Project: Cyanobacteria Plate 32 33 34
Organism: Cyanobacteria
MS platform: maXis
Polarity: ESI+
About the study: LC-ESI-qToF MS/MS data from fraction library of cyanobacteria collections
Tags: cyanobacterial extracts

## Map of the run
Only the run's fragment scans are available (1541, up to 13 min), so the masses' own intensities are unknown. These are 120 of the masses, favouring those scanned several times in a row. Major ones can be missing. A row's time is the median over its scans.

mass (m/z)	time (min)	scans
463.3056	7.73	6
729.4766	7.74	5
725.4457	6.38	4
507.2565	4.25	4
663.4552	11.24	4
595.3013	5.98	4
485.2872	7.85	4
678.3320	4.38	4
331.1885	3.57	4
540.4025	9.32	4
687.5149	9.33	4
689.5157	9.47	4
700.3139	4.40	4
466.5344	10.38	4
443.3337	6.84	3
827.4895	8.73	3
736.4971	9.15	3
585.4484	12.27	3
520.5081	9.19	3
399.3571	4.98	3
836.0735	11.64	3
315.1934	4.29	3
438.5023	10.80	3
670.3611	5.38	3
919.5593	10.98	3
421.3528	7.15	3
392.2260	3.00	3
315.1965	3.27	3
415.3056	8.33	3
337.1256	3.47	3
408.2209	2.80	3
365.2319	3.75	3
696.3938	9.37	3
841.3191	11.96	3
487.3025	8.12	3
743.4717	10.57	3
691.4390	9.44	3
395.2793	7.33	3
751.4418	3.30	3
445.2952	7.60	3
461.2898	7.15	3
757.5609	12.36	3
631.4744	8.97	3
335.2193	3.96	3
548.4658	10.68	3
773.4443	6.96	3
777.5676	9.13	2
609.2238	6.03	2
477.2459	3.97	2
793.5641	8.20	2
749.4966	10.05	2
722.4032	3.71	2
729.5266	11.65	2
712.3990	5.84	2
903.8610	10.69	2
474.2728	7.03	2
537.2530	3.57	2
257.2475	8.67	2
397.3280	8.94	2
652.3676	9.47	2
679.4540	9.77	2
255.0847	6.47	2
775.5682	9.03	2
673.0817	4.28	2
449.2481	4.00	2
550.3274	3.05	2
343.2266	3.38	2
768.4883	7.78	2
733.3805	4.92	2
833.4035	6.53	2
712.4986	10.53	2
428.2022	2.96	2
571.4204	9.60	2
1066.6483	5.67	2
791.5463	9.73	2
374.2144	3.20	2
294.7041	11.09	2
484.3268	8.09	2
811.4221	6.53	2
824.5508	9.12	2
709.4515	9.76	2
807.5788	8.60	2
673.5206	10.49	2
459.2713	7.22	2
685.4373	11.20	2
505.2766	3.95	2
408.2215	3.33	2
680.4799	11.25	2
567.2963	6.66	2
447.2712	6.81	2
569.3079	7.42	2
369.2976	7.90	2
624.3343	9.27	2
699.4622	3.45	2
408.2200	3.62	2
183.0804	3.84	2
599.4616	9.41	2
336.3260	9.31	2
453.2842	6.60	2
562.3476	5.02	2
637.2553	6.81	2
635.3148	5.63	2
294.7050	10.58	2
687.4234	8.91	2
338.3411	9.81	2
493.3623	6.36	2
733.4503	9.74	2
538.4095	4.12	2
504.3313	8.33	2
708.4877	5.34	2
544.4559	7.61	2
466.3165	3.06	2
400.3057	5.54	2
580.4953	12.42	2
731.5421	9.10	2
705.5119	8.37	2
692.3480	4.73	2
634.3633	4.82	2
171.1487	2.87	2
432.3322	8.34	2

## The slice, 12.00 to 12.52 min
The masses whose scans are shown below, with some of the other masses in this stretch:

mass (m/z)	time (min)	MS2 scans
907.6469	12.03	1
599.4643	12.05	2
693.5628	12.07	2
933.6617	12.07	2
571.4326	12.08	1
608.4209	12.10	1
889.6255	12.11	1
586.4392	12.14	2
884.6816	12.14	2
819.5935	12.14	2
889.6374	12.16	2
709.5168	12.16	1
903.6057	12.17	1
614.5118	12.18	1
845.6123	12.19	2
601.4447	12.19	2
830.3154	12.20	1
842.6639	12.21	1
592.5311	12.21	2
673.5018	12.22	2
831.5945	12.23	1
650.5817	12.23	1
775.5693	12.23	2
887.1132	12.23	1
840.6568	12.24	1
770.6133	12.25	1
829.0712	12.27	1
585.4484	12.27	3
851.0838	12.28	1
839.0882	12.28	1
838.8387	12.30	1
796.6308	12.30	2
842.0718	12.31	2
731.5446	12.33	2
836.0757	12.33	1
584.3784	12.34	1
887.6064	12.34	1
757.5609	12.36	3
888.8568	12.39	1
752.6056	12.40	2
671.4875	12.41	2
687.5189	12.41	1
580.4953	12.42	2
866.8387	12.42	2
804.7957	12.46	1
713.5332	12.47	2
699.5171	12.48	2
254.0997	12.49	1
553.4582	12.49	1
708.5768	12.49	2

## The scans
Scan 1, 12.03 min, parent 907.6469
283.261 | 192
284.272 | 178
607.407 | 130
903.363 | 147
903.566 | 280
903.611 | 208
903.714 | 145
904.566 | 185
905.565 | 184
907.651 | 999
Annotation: Composition C50H92NaO12+; not identified further. This ion alone may not settle the call. Some main peaks are unassigned, so the spectrum may be mixed.

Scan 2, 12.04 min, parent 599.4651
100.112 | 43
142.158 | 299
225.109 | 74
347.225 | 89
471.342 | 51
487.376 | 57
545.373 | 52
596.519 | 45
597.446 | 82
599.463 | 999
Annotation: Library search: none. Ranked ion formulas (unconfirmed): C33H63N2O7+, score 0.12. Low-mass fragments fit 142.158 C9H20N+, 100.112 C6H14N+.

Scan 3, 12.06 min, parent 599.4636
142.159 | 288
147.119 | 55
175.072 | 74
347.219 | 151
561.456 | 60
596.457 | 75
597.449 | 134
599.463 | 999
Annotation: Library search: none. Ranked ion formulas (unconfirmed): C33H63N2O7+, score 0.15. Low-mass fragments fit 142.159 C9H20N+.

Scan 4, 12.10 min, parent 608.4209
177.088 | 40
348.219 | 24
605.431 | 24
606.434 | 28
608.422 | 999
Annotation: Tentative composition C36H60NNaO3P+. This ion alone may not settle the call.

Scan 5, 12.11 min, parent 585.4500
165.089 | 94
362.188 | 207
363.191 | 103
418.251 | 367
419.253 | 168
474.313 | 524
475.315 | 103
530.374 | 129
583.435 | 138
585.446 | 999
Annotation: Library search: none. No confident formula.

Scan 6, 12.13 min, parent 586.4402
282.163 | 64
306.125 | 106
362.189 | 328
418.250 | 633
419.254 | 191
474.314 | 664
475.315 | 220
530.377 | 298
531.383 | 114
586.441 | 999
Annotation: C36H61NO3P+; most likely C36H60NO3P as [M+H]+. No structure assigned. Likely class: Benzene and substituted derivatives.
Fragment ions:
  586.441: precursor
  530.377: C32H53NO3P+
  474.314: C28H45NO3P+
  418.250: C24H37NO3P+
  362.189: C20H29NO3P+
  306.125: C16H21NO3P+
Possible structures for C36H60NO3P [M+H]+ (probability):
  CCCCN(CCCC)P(=O)(Oc1ccc(C(C)(C)C)cc1C(C)(C)C)Oc1ccc(C(C)(C)C)cc1C(C)(C)C (in silico) 11%
  CC(C)(C)c1cc(C(C)(C)C)c(OP(N)(=O)Oc2c(C(C)(C)C)cc(C(C)(C)C)cc2C(C)(C)C)c(C(C)(C)C)c1 (in silico) 3%
  none of these 86%

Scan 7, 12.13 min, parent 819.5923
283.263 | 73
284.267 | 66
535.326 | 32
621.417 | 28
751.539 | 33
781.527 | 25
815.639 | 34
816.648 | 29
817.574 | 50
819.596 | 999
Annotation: Tentative composition C46H84NaO10+. This ion alone may not settle the call.

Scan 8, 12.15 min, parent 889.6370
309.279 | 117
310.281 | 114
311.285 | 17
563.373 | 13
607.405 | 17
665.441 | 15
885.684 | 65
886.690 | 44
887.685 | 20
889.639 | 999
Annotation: Tentative composition C50H90NaO11+. This ion alone may not settle the call.

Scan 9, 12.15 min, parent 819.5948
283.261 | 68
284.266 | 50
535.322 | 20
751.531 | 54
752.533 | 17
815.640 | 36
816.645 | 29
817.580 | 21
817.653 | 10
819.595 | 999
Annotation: Composition C46H84NaO10+; not identified further. This ion alone may not settle the call.

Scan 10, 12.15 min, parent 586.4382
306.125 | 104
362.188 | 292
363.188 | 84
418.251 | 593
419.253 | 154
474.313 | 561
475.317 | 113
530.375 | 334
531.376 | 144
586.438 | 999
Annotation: C36H61NO3P+; most likely C36H60NO3P as [M+H]+. No structure assigned. Likely class: Benzene and substituted derivatives.
Fragment ions:
  586.438: precursor
  530.375: C32H53NO3P+
  474.313: C28H45NO3P+
  418.251: C24H37NO3P+
  362.188: C20H29NO3P+
  306.125: C16H21NO3P+
Possible structures for C36H60NO3P [M+H]+ (probability):
  CCCCN(CCCC)P(=O)(Oc1ccc(C(C)(C)C)cc1C(C)(C)C)Oc1ccc(C(C)(C)C)cc1C(C)(C)C (in silico) 11%
  CC(C)(C)c1cc(C(C)(C)C)c(OP(N)(=O)Oc2c(C(C)(C)C)cc(C(C)(C)C)cc2C(C)(C)C)c(C(C)(C)C)c1 (in silico) 3%
  none of these 86%

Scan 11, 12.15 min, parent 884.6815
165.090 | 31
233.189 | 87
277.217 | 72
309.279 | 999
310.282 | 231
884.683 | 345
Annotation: C50H94NO11+; most likely C50H90O11 as [M+NH4]+. No structure assigned. Likely class: Benzene and substituted derivatives.
Fragment ions:
  884.683: precursor
  309.279: C20H37O2+
  277.217: C18H29O2+
  233.189: C16H25O+
Possible structures for C50H90O11 [M+NH4]+ (probability):
  CCCCCCCCC=CCCCCCCCC(=O)OCCOCCOCCOCCOCCOCCOCCOCCOCCOc1ccc(CCCCCCCC)cc1 (in silico) 20%
  none of these 80%

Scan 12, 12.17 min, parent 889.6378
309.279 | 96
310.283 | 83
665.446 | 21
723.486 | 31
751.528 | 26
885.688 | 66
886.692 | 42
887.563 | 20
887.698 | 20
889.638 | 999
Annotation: Elutes with scan 11, and the two masses fit one molecule, C50H90O11, as [M+NH4]+ there and [M+Na]+ here. That would make the ion C50H90NaO11+.

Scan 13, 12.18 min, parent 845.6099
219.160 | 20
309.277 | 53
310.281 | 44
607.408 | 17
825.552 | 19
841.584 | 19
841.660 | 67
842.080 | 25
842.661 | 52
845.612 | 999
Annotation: Tentative composition C48H86NaO10+. This ion alone may not settle the call.

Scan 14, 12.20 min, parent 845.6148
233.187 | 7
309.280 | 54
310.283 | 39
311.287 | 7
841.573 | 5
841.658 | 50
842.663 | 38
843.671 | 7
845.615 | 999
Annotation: Tentative composition C48H86NaO10+. This ion alone may not settle the call.

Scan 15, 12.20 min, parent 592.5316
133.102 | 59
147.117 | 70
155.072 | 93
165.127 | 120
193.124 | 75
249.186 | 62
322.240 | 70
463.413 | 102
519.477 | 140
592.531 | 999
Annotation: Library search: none. No confident formula. Low-mass fragments fit 147.117 C11H15+.

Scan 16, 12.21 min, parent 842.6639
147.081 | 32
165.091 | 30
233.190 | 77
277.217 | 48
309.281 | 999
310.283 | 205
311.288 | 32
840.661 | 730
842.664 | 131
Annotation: Tentative composition C48H90NO10+. What was isolated is the M+2 isotope of that ion.

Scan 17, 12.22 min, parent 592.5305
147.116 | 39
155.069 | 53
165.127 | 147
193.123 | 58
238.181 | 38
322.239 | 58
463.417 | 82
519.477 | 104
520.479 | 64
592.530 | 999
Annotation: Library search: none. No confident formula.

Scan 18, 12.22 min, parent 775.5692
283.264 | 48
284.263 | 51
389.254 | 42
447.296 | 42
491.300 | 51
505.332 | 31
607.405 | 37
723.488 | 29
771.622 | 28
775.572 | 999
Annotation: Tentative composition C44H80NaO9+. This ion alone may not settle the call.

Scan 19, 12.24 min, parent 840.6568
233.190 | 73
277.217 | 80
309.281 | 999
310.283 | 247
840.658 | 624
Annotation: C48H90NO10+; most likely C48H86O10 as [M+NH4]+. No structure assigned.
Fragment ions:
  840.658: precursor
  309.281: C20H37O2+
  277.217: C18H29O2+
  233.190: C16H25O+
Possible structures for C48H86O10 [M+NH4]+ (probability):
  CCCCCCCCC=CCCCCCCCC(=O)OCCOCCOCCOCCOCCOCCOCCOCCOc1ccc(CCCCCCCC)cc1 (in silico) 22%
  none of these 78%

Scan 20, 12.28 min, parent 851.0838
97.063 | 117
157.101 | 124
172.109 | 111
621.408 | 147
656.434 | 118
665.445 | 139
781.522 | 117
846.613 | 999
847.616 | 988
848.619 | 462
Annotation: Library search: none. No confident formula. Low-mass fragments fit 157.101 C12H13+.

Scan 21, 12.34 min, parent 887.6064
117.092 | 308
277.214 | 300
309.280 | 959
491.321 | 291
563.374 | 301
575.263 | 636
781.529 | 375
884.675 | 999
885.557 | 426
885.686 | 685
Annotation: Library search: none. No confident formula. Low-mass fragments fit 117.092 C6H13O2+.

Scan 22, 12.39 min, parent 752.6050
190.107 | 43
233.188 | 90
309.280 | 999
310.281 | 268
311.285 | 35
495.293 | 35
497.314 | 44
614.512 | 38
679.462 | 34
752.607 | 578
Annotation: C44H82NO8+; most likely C44H78O8 as [M+NH4]+. No structure assigned. Likely class: Benzene and substituted derivatives.
Fragment ions:
  752.607: precursor
  309.280: C20H37O2+
  233.188: C16H25O+
  190.107: C8H16NO4+
Possible structures for C44H78O8 [M+NH4]+ (probability):
  CCCCCCCCC=CCCCCCCCC(=O)OCCOCCOCCOCCOCCOCCOc1ccc(CCCCCCCC)cc1 (in silico) 20%
  none of these 80%

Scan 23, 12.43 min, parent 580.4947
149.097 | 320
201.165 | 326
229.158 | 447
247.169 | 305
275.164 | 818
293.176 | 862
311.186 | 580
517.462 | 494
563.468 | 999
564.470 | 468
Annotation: C35H66NO5+; most likely C35H62O5 as [M+NH4]+. No structure assigned.
Fragment ions:
  563.468: C35H63O5+
  517.462: C34H61O3+
  311.186: C17H27O5+
  275.164: C17H23O3+
  247.169: C16H23O2+
  229.158: C16H21O+
  149.097: C10H13O+

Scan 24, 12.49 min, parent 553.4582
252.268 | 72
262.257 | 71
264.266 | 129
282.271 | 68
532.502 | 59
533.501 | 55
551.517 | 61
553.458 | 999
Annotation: Tentative composition C32H61N2O5+.

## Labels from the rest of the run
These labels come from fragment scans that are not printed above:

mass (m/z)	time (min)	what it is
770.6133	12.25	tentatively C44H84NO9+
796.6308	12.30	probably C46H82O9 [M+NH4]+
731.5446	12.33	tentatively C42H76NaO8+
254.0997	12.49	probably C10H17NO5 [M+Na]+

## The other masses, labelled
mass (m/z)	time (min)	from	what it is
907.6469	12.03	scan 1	probably C50H92NaO12+ (the spectrum may be mixed)
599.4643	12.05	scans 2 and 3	unassigned
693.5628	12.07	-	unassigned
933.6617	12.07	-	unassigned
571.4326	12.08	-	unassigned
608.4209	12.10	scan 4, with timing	probably [M+Na]+ of the molecule that gives 586.4392 (C36H60NO3P)
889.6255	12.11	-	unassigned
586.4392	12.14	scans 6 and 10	probably C36H60NO3P [M+H]+
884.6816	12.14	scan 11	probably C50H90O11 [M+NH4]+
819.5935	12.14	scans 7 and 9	tentatively C46H84NaO10+
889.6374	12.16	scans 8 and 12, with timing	probably [M+Na]+ of the molecule that gives 884.6816 (C50H90O11)
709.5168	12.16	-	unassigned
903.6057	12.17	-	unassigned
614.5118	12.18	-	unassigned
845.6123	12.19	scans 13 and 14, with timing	probably [M+Na]+ of the molecule that gives 840.6568 (C48H86O10)
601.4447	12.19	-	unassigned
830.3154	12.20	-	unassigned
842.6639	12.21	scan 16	perhaps an isotope peak of C48H90NO10+
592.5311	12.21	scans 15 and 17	unassigned
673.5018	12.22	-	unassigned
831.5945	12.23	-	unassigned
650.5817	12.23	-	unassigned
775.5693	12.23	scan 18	tentatively C44H80NaO9+
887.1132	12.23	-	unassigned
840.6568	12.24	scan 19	probably C48H86O10 [M+NH4]+
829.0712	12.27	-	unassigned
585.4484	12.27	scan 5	unassigned
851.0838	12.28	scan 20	unassigned
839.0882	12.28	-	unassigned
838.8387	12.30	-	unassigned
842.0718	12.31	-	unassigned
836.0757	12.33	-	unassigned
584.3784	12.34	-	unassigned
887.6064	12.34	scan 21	unassigned
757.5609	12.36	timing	probably [M+Na]+ of the molecule that gives 752.6056 (C44H78O8)
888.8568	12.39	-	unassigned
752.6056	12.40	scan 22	probably C44H78O8 [M+NH4]+
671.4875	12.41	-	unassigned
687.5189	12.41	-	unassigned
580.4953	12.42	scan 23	probably C35H62O5 [M+NH4]+
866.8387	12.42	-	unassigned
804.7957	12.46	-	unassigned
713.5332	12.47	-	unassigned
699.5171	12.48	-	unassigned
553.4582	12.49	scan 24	tentatively C32H61N2O5+
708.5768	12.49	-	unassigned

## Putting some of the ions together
- At 12.14 min, 2 masses probably come from one molecule, C36H60NO3P: 586.4392 [M+H]+ and 608.4209 [M+Na]+.
- At 12.14 min, 2 masses probably come from one molecule, C50H90O11: 884.6816 [M+NH4]+ and 889.6374 [M+Na]+.
- At 12.24 min, 2 masses probably come from one molecule, C48H86O10: 840.6568 [M+NH4]+ and 845.6123 [M+Na]+.
- At 12.40 min, 2 masses probably come from one molecule, C44H78O8: 752.6056 [M+NH4]+ and 757.5609 [M+Na]+.